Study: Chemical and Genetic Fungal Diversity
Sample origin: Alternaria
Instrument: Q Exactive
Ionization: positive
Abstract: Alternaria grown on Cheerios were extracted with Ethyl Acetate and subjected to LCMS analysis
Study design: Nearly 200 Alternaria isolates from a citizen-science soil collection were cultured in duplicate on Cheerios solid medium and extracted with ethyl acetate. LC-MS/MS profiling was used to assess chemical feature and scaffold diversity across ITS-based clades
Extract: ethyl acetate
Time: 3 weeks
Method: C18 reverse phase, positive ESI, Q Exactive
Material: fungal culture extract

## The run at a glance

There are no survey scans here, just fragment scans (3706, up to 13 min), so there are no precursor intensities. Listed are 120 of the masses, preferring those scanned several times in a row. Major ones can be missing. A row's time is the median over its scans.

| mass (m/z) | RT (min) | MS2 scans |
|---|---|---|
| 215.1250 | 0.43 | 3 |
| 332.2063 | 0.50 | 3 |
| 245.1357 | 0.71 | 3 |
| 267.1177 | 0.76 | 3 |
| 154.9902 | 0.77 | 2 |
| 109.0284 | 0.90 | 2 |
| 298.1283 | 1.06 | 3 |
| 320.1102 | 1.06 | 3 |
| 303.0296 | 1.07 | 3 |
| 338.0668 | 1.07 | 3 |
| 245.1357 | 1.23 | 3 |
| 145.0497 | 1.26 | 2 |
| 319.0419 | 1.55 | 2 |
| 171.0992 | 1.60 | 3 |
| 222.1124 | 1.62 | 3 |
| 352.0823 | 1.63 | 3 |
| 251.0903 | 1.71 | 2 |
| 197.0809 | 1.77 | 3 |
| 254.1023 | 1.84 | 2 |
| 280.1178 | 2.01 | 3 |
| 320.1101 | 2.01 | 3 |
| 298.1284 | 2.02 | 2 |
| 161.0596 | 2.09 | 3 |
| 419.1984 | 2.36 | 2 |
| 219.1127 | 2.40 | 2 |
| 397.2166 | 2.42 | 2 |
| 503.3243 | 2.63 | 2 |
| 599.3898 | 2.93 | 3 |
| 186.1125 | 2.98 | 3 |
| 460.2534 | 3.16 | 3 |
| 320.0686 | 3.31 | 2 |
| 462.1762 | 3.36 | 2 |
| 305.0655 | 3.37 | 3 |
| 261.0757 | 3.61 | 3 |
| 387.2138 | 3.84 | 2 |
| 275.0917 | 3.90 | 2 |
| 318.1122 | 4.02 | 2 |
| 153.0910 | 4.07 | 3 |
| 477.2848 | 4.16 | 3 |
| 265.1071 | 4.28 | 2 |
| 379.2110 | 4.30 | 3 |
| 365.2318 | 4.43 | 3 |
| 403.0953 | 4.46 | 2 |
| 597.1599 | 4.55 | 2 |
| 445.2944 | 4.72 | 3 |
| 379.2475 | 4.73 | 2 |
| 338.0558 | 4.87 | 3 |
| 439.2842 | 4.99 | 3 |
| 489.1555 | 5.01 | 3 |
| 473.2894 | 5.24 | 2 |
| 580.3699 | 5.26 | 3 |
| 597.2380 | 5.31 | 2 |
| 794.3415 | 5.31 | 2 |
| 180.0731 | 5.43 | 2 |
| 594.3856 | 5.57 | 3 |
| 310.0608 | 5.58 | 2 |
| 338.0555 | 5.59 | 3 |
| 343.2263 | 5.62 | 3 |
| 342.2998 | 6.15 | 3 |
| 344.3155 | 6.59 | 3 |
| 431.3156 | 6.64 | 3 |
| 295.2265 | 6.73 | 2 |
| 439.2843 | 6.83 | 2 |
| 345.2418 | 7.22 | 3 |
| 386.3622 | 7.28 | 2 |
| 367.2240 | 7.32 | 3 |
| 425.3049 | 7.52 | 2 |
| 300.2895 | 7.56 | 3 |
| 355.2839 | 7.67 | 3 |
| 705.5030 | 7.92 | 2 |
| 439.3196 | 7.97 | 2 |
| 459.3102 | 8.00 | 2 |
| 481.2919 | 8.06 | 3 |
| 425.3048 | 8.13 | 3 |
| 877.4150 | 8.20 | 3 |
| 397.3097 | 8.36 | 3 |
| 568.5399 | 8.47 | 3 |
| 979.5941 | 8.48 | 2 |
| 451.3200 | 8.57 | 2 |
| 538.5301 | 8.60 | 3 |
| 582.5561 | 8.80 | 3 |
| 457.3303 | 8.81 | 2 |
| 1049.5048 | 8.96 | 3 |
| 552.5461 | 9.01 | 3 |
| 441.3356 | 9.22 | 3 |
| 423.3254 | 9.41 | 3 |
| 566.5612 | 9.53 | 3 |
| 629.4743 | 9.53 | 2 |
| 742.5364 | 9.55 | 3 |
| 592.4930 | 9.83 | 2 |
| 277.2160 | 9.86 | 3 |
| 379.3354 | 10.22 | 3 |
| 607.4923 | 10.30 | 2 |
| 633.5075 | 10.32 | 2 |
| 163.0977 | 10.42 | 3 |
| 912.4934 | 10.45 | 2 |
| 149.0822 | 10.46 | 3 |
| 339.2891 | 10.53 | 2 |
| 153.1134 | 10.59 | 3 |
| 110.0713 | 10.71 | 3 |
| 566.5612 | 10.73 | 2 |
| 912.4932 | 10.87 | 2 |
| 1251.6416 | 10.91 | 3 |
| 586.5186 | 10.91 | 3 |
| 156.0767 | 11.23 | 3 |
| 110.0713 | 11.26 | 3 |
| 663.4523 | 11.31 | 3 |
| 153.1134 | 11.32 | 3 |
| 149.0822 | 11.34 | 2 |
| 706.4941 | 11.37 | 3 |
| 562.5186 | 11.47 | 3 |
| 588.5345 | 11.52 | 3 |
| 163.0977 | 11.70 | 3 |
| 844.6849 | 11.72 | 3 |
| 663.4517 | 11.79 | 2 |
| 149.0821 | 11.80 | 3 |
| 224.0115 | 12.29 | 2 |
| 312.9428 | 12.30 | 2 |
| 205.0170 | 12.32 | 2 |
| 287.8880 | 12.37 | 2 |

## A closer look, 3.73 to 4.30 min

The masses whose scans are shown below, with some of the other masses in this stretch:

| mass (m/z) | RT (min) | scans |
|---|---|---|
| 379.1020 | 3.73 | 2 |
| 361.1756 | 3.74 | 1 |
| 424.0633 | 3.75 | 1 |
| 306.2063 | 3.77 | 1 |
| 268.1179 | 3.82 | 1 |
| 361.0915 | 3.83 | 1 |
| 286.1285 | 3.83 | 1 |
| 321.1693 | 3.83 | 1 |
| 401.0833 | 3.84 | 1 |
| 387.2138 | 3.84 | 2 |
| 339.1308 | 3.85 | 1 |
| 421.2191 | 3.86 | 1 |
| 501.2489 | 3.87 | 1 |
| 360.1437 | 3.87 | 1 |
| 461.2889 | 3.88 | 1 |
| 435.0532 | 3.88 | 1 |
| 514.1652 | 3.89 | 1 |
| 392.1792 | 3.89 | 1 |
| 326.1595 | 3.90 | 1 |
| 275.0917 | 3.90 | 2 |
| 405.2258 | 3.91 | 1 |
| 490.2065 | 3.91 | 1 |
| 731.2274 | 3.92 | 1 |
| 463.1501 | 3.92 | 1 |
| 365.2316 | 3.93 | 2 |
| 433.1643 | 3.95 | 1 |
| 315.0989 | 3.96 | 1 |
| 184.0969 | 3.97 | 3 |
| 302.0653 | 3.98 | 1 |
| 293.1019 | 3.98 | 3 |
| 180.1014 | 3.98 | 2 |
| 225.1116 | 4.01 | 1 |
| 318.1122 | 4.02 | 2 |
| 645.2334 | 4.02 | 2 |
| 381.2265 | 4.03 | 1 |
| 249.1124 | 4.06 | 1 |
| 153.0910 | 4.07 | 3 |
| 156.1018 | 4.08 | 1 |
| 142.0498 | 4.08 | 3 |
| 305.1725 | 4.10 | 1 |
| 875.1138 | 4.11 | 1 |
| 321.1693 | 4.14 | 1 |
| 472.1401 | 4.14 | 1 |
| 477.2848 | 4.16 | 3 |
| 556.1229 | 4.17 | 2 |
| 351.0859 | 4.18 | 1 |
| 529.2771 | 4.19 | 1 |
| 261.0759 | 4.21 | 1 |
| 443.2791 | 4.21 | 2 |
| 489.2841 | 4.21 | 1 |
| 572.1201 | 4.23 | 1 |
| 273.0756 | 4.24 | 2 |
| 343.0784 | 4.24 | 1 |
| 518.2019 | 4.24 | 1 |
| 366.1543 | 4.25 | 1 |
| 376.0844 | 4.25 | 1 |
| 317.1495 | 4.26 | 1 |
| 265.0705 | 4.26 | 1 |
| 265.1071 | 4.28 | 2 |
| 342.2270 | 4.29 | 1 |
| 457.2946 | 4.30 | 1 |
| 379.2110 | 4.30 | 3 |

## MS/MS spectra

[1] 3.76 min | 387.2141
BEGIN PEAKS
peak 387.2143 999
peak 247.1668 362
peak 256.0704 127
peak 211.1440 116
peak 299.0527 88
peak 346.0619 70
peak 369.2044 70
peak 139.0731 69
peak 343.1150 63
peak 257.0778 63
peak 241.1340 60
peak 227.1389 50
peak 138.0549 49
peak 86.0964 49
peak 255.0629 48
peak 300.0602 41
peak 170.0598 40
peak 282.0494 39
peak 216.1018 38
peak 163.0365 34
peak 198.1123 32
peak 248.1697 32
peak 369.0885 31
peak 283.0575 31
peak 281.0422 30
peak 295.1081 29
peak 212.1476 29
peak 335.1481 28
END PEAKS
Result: Mass differences fit H2O to 369.2044. By mass alone: 138.0549 C7H8NO2+, 86.0964 C5H12N+.

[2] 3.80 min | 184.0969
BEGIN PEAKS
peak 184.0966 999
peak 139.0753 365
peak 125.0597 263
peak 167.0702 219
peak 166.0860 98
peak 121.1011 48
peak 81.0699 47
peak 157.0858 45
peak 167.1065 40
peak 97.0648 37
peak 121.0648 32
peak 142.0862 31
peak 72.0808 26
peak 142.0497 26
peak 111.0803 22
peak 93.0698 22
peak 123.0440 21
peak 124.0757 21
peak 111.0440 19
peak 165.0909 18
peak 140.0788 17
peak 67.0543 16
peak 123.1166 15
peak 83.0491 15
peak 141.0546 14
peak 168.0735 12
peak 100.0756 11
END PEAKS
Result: Ion C9H14NO3+, likely [M+H]+ of C9H13NO3; structure open.
Fragment ions: m/z 67.0543 C5H7+; m/z 72.0808 C4H10N+; m/z 81.0699 C6H9+; m/z 83.0491 C5H7O+; m/z 93.0698 C7H9+ loss of C2H5NO3; m/z 97.0648 C6H9O+ loss of C3H5NO2; m/z 111.0440 C6H7O2+ loss of C3H7NO; m/z 111.0803 C7H11O+ loss of C2H3NO2; m/z 121.0648 C8H9O+ loss of CH5NO2; m/z 123.0440 C7H7O2+ loss of C2H7NO; m/z 124.0757 C7H10NO+ loss of C2H4O2; m/z 125.0597 C7H9O2+ loss of C2H5NO; m/z 139.0753 C8H11O2+ loss of CH3NO; m/z 142.0497 C6H8NO3+ loss of C3H6; m/z 142.0862 C7H12NO2+ loss of C2H2O; m/z 157.0858 C8H13O3+ loss of HCN; m/z 166.0860 C9H12NO2+ loss of H2O; m/z 167.0702 C9H11O3+ loss of NH3; m/z 184.0966 C9H14NO3+ precursor
Structure candidates for C9H13NO3 [M+H]+, most likely first: 3-Aipta, CC(=O)C1=C(O)C(C(C)C)NC1=O 0.15; none of these 0.85

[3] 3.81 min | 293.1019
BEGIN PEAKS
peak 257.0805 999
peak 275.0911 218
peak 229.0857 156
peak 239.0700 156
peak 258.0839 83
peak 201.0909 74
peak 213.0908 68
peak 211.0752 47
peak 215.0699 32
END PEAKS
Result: Neutral formula C15H16O6 ([M+H]+); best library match Altenuene, SMILES COc1cc(O)c2c(c1)C1=CC(O)C(O)CC1(C)OC2=O. A positional isomer or stereoisomer could give the same spectrum.
Fragment ions: m/z 201.0909 C13H13O2+ loss of C2H4O4; m/z 211.0752 C14H11O2+; m/z 213.0908 C14H13O2+ loss of CH4O4; m/z 215.0699 C13H11O3+ loss of C2H6O3; m/z 229.0857 C14H13O3+ loss of CH2O2 + H2O; m/z 239.0700 C15H11O3+ loss of 3 H2O; m/z 257.0805 C15H13O4+ loss of 2 H2O; m/z 275.0911 C15H15O5+ loss of H2O

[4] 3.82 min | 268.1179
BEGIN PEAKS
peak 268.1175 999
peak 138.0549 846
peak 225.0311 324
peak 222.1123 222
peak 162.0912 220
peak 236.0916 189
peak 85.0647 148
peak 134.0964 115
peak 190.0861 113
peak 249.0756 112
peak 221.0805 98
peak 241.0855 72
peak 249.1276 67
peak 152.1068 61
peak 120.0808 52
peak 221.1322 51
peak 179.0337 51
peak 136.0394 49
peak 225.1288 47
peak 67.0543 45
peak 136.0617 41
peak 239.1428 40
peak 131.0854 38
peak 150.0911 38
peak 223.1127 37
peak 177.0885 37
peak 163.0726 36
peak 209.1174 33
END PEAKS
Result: Ion formula probably C13H18NO5+.
Fragment ions: m/z 67.0543 C5H7+; m/z 85.0647 C5H9O+; m/z 120.0808 C8H10N+; m/z 131.0854 C10H11+; m/z 134.0964 C9H12N+; m/z 136.0394 C7H6NO2+; m/z 138.0549 C7H8NO2+; m/z 150.0911 C9H12NO+; m/z 152.1068 C9H14NO+; m/z 162.0912 C10H12NO+; m/z 179.0337 C9H7O4+ loss of C4H11NO; m/z 190.0861 C11H12NO2+ loss of C2H6O3; m/z 221.0805 C12H13O4+ loss of CH5NO; m/z 222.1123 C12H16NO3+ loss of CH2O2; m/z 236.0916 C12H14NO4+ loss of CH4O; m/z 268.1175 C13H18NO5+ precursor

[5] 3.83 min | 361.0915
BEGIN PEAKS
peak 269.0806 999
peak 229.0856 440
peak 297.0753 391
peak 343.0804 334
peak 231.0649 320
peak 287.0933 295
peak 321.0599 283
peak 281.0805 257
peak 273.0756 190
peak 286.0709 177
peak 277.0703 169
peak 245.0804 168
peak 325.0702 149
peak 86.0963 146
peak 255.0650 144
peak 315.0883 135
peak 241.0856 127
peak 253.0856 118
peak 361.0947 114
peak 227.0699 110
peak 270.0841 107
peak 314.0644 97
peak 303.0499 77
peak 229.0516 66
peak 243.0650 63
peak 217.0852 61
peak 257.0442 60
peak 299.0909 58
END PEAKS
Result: Mass differences fit H2O to 343.0804, 2 H2O to 325.0702, CH2O2 + H2O to 297.0753. By mass alone: 86.0963 C5H12N+.

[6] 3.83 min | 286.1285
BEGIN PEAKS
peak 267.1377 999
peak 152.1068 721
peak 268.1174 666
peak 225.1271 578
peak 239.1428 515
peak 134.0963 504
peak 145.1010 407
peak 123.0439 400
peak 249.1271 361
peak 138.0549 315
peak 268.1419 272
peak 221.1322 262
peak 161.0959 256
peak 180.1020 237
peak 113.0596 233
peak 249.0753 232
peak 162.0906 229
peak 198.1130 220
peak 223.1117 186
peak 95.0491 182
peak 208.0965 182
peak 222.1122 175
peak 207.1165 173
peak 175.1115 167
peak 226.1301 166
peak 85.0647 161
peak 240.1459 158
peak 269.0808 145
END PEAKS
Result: Ion formula probably C13H20NO6+.
Fragment ions: m/z 85.0647 C5H9O+; m/z 95.0491 C6H7O+; m/z 113.0596 C6H9O2+; m/z 123.0439 C7H7O2+; m/z 134.0963 C9H12N+; m/z 138.0549 C7H8NO2+; m/z 145.1010 C11H13+; m/z 152.1068 C9H14NO+; m/z 161.0959 C11H13O+; m/z 162.0906 C10H12NO+; m/z 175.1115 C12H15O+; m/z 180.1020 C10H14NO2+; m/z 198.1130 C10H16NO3+ loss of C3H4O3; m/z 208.0965 C11H14NO3+ loss of C2H6O3; m/z 222.1122 C12H16NO3+ loss of CH2O2 + H2O; m/z 268.1174 C13H18NO5+ loss of H2O

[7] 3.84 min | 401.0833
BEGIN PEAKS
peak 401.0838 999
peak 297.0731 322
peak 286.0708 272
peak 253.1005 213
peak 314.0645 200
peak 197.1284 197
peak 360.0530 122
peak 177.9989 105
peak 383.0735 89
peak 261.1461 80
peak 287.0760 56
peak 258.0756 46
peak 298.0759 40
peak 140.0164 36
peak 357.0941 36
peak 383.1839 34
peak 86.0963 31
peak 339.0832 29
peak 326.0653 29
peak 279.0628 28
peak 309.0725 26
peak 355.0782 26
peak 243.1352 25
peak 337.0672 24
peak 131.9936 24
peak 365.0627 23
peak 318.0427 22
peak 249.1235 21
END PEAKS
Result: Ion formula probably C18H18NaO9+. This scan alone may not settle the call.

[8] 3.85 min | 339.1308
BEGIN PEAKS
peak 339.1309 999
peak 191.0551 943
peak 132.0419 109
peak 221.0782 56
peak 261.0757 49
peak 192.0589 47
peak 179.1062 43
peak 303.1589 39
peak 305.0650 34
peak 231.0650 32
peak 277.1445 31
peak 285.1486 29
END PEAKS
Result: Ion formula probably C17H20N2NaO4+. This ion alone may not settle the call.
Fragment ions: m/z 132.0419 C6H7NNaO+; m/z 179.1062 C11H15O2+; m/z 191.0551 C8H10NNaO3+•; m/z 221.0782 C10H14NaO4+; m/z 339.1309 C17H20N2NaO4+ precursor

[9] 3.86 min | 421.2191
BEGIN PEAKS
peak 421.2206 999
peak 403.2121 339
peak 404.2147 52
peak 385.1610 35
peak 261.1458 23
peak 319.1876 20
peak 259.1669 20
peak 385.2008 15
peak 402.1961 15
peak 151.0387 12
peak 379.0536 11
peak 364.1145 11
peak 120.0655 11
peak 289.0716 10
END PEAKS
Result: Composition C21H34NaO7+; not identified further. This scan alone may not settle the call.

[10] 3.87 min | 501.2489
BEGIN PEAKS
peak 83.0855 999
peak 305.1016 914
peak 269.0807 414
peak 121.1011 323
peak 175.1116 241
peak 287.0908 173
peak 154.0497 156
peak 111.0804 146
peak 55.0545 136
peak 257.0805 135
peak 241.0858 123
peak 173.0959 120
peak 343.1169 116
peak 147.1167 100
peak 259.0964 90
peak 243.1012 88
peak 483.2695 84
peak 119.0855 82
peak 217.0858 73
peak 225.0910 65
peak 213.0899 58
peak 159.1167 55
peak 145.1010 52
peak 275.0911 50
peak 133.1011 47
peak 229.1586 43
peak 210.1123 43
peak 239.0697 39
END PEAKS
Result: By mass alone: 159.1167 C12H15+, 154.0497 C7H8NO3+, 147.1167 C11H15+, 145.1010 C11H13+, 119.0855 C9H11+, 111.0804 C7H11O+, 83.0855 C6H11+, 55.0545 C4H7+. Ranked ion formulas (unconfirmed): C28H37O8+, score 0.33.

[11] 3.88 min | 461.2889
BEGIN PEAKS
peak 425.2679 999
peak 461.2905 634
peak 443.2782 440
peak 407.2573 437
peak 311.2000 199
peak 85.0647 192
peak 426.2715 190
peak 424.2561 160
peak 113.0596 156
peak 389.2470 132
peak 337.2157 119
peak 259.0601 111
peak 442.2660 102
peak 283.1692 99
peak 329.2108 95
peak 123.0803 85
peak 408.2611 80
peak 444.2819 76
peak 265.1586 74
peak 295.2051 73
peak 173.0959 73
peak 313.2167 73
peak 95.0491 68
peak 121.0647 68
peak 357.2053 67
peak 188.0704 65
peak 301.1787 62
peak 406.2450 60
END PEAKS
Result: Ion C27H41O6+, likely [M+H]+ of C27H40O6; structure open.
Fragment ions: m/z 85.0647 C5H9O+; m/z 95.0491 C6H7O+; m/z 113.0596 C6H9O2+; m/z 121.0647 C8H9O+; m/z 123.0803 C8H11O+; m/z 173.0959 C12H13O+; m/z 283.1692 C19H23O2+; m/z 295.2051 C21H27O+; m/z 301.1787 C19H25O3+; m/z 311.2000 C21H27O2+; m/z 313.2167 C21H29O2+; m/z 329.2108 C21H29O3+; m/z 357.2053 C22H29O4+; m/z 389.2470 C27H33O2+; m/z 407.2573 C27H35O3+ loss of 3 H2O; m/z 425.2679 C27H37O4+ loss of 2 H2O; m/z 443.2782 C27H39O5+ loss of H2O; m/z 461.2905 C27H41O6+ precursor

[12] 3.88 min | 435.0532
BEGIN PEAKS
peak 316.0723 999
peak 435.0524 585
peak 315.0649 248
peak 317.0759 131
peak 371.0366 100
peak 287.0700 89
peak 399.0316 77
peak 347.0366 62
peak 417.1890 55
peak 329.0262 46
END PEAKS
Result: Ion formula probably C23H15O7S+. This ion alone may not settle the call.
Fragment ions: m/z 287.0700 C19H11O3+; m/z 315.0649 C20H11O4+; m/z 316.0723 C20H12O4+•; m/z 347.0366 C20H11O4S+ loss of C3H4O3; m/z 435.0524 C23H15O7S+ precursor

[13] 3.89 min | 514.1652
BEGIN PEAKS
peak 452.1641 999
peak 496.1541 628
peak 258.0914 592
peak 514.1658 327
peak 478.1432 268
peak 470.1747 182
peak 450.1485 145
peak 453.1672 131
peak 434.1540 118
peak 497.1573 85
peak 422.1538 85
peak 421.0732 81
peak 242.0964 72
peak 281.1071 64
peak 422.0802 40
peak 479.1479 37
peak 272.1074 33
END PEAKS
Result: Mass differences fit H2O to 496.1541, 2 H2O to 478.1432, CO2 to 470.1747, CH2O2 + H2O to 450.1485. Ranked ion formulas (unconfirmed): C28H29NNaO5S+, score 0.11.

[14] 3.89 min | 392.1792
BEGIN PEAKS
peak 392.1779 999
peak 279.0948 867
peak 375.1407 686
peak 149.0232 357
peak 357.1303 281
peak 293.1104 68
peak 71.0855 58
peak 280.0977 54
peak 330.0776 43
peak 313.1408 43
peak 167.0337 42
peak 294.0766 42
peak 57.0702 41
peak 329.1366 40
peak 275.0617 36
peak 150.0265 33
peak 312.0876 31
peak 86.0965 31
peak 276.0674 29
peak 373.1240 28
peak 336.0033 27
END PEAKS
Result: Ion C17H27N3NaO6+, likely [M+Na]+ of C17H27N3O6; structure open.
Fragment ions: m/z 57.0702 C4H9+; m/z 71.0855 C5H11+; m/z 149.0232 C8H5O3+; m/z 167.0337 C8H7O4+; m/z 279.0948 C11H16N2NaO5+; m/z 293.1104 C12H18N2NaO5+ loss of C5H9NO; m/z 392.1779 C17H27N3NaO6+ precursor

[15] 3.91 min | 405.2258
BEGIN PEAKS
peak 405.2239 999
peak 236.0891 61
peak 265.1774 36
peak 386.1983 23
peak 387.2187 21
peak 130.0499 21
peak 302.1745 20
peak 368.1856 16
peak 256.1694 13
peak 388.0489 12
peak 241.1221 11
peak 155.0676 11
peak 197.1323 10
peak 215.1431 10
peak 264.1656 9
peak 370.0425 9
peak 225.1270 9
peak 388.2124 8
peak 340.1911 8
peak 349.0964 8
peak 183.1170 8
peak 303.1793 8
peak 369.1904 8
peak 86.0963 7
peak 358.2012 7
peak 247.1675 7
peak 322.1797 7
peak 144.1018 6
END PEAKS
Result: By mass alone: 144.1018 C7H14NO2+, 130.0499 C5H8NO3+, 86.0963 C5H12N+.

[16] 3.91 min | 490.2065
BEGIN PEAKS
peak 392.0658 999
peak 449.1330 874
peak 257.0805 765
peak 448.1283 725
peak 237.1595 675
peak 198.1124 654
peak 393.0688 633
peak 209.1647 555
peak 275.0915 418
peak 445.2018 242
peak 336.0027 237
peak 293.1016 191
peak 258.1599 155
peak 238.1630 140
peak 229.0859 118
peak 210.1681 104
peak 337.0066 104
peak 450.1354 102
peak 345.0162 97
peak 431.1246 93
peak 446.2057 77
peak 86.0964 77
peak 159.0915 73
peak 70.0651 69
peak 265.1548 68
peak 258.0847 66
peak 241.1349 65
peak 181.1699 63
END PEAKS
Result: By mass alone: 159.0915 C10H11N2+, 86.0964 C5H12N+, 70.0651 C4H8N+.

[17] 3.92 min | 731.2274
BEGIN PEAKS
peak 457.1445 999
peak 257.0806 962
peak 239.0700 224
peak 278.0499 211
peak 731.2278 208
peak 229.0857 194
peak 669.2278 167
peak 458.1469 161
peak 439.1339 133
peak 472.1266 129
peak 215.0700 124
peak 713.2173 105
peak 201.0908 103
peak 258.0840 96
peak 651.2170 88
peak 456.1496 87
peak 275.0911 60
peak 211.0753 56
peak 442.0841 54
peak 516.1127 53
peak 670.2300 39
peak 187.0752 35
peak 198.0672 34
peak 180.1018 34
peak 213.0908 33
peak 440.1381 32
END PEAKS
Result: Mass differences fit H2O to 713.2173. Ranked ion formulas (unconfirmed): C34H39N2O16+, score 0.30.

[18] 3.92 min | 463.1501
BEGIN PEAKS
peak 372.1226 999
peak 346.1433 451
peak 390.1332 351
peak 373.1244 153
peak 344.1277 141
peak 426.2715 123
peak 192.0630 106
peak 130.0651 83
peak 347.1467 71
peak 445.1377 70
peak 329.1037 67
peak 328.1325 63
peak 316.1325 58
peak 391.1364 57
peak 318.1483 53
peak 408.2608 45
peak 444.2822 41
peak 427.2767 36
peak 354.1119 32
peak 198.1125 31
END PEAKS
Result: Ion C25H23N2O7+, likely [M+H]+ of C25H22N2O7; structure open.
Fragment ions: m/z 130.0651 C9H8N+; m/z 316.1325 C21H18NO2+; m/z 318.1483 C21H20NO2+; m/z 328.1325 C22H18NO2+; m/z 344.1277 C22H18NO3+; m/z 346.1433 C22H20NO3+; m/z 372.1226 C23H18NO4+ loss of C2H5NO3; m/z 390.1332 C23H20NO5+ loss of C2H3NO2; m/z 445.1377 C25H21N2O6+ loss of H2O

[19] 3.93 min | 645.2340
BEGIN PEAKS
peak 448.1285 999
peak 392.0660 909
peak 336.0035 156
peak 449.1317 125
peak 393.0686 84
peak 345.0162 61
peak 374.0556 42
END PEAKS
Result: Ion formula probably C33H39O13+. What was isolated is the M+2 isotope of that ion.

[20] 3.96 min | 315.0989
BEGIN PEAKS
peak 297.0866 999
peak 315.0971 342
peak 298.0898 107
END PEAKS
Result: Ion formula probably C16H15N2O5+.
Fragment ions: m/z 297.0866 C16H13N2O4+ loss of H2O; m/z 315.0971 C16H15N2O5+ precursor

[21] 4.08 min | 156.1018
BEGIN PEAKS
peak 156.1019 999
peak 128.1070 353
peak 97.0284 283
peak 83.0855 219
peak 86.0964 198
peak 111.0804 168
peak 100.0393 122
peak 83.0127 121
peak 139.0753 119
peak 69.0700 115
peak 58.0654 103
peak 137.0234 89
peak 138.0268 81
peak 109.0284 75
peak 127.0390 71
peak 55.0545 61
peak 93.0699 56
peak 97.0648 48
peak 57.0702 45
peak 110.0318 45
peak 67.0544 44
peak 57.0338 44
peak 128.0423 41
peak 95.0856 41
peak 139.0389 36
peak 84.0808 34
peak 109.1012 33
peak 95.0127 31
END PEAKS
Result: Composition C8H14NO2+; not identified further.
Fragment ions: m/z 55.0545 C4H7+; m/z 57.0338 C3H5O+ loss of C5H9NO; m/z 57.0702 C4H9+ loss of C4H5NO2; m/z 58.0654 C3H8N+ loss of C5H6O2; m/z 67.0544 C5H7+ loss of C3H7NO2; m/z 69.0700 C5H9+ loss of C3H5NO2; m/z 83.0127 C4H3O2+ loss of C4H11N; m/z 83.0855 C6H11+ loss of C2H3NO2; m/z 84.0808 C5H10N+ loss of C3H4O2; m/z 86.0964 C5H12N+ loss of C3H2O2; m/z 93.0699 C7H9+ loss of CH5NO2; m/z 95.0856 C7H11+ loss of CH3NO2; m/z 97.0284 C5H5O2+ loss of C3H9N; m/z 97.0648 C6H9O+ loss of C2H5NO; m/z 100.0393 C4H6NO2+ loss of C4H8; m/z 111.0804 C7H11O+ loss of CH3NO; m/z 128.1070 C7H14NO+ loss of CO; m/z 139.0753 C8H11O2+ loss of NH3; m/z 156.1019 C8H14NO2+ precursor

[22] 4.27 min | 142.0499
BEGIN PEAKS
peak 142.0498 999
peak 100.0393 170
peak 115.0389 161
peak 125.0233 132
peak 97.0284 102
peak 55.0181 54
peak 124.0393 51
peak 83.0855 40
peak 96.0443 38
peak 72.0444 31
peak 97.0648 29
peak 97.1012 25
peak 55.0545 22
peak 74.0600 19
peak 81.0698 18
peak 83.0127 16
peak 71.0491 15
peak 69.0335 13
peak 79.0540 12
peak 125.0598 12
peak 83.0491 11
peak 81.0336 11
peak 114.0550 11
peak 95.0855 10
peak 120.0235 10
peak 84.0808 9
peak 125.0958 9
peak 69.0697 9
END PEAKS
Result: Composition C6H8NO3+; not identified further.
Fragment ions: m/z 55.0181 C3H3O+ loss of C3H5NO2; m/z 55.0545 C4H7+ loss of C2HNO3; m/z 69.0335 C4H5O+ loss of C2H3NO2; m/z 71.0491 C4H7O+ loss of C2HNO2; m/z 72.0444 C3H6NO+ loss of C3H2O2; m/z 81.0336 C5H5O+ loss of CH3NO2; m/z 83.0127 C4H3O2+ loss of C2H5NO; m/z 83.0491 C5H7O+ loss of CHNO2; m/z 96.0443 C5H6NO+ loss of CH2O2; m/z 97.0284 C5H5O2+ loss of CH3NO; m/z 100.0393 C4H6NO2+ loss of C2H2O; m/z 114.0550 C5H8NO2+ loss of CO; m/z 115.0389 C5H7O3+ loss of HCN; m/z 124.0393 C6H6NO2+ loss of H2O; m/z 125.0233 C6H5O3+ loss of NH3; m/z 142.0498 C6H8NO3+ precursor

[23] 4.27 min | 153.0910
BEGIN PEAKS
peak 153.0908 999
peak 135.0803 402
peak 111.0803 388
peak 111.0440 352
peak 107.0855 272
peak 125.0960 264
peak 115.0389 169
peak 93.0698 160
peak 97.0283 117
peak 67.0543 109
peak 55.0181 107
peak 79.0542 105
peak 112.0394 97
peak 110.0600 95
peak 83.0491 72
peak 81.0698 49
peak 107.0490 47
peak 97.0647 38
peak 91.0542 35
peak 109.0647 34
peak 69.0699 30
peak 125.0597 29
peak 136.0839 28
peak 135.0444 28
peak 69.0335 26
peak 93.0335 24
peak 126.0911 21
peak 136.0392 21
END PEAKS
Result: Composition C9H13O2+; not identified further.
Fragment ions: m/z 55.0181 C3H3O+ loss of C6H10O; m/z 67.0543 C5H7+ loss of C4H6O2; m/z 69.0335 C4H5O+ loss of C5H8O; m/z 69.0699 C5H9+ loss of C4H4O2; m/z 79.0542 C6H7+ loss of C3H6O2; m/z 81.0698 C6H9+ loss of C3H4O2; m/z 83.0491 C5H7O+ loss of C4H6O; m/z 91.0542 C7H7+ loss of C2H6O2; m/z 93.0335 C6H5O+ loss of C3H8O; m/z 93.0698 C7H9+ loss of C2H4O2; m/z 97.0283 C5H5O2+ loss of C4H8; m/z 97.0647 C6H9O+ loss of C3H4O; m/z 107.0490 C7H7O+ loss of C2H6O; m/z 107.0855 C8H11+ loss of CH2O2; m/z 109.0647 C7H9O+ loss of C2H4O; m/z 111.0440 C6H7O2+ loss of C3H6; m/z 111.0803 C7H11O+ loss of C2H2O; m/z 125.0597 C7H9O2+ loss of C2H4; m/z 125.0960 C8H13O+ loss of CO; m/z 135.0803 C9H11O+ loss of H2O; m/z 153.0908 C9H13O2+ precursor

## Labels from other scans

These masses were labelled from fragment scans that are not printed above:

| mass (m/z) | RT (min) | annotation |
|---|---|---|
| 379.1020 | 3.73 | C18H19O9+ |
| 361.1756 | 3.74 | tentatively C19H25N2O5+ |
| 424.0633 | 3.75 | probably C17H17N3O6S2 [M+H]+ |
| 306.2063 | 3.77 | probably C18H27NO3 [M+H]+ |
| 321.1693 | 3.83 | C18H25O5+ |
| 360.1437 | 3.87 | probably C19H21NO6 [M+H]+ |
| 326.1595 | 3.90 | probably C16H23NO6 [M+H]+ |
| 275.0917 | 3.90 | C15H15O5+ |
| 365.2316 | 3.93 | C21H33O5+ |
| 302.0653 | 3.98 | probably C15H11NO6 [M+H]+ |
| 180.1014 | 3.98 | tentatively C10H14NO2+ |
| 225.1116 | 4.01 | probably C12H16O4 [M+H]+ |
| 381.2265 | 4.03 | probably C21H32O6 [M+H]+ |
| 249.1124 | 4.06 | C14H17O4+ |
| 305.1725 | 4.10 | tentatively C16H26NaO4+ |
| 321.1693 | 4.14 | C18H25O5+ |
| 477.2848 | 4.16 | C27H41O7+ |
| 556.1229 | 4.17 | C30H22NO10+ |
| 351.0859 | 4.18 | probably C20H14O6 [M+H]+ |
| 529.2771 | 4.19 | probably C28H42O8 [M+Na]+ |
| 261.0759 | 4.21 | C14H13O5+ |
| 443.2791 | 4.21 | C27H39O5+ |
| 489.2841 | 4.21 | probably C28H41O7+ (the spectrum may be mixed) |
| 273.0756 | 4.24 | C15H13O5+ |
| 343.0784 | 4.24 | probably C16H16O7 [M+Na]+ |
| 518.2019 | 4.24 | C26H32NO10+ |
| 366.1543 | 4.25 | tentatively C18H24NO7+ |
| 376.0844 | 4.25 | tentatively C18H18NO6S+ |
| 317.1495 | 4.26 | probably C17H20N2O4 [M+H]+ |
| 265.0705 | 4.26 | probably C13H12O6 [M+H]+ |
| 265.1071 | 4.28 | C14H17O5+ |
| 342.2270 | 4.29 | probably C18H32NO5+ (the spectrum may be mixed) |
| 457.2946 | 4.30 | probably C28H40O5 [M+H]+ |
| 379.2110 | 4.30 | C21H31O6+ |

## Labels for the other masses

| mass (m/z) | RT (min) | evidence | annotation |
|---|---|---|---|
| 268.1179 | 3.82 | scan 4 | tentatively C13H18NO5+ |
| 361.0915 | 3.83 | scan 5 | no label |
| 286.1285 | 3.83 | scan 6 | tentatively C13H20NO6+ |
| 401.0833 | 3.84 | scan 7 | tentatively C18H18NaO9+ |
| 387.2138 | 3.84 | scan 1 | no label |
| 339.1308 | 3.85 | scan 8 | tentatively C17H20N2NaO4+ |
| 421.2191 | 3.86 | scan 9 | probably C21H34NaO7+ |
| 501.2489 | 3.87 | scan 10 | no label |
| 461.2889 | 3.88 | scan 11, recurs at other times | probably C27H40O6 [M+H]+ (perhaps background, or a peak's tail) |
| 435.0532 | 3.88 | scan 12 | tentatively C23H15O7S+ |
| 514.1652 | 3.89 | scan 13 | no label |
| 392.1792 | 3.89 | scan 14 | probably C17H27N3O6 [M+Na]+ |
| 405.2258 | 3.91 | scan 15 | no label |
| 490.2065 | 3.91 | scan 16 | no label |
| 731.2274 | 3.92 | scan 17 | no label |
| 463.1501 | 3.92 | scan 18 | probably C25H22N2O7 [M+H]+ |
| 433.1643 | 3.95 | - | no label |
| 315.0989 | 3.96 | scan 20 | tentatively C16H15N2O5+ |
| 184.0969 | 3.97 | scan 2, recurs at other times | probably C9H13NO3 [M+H]+ (perhaps background, or a peak's tail) |
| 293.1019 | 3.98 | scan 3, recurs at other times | putatively Altenuene, C15H16O6 [M+H]+ (perhaps background, or a peak's tail) |
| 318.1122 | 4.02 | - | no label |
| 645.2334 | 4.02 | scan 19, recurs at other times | perhaps an isotope peak of C33H39O13+ (perhaps background, or a peak's tail) |
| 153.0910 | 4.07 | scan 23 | C9H13O2+ |
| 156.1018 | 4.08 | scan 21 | C8H14NO2+ |
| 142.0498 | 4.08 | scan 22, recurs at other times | C6H8NO3+ (perhaps background, or a peak's tail) |
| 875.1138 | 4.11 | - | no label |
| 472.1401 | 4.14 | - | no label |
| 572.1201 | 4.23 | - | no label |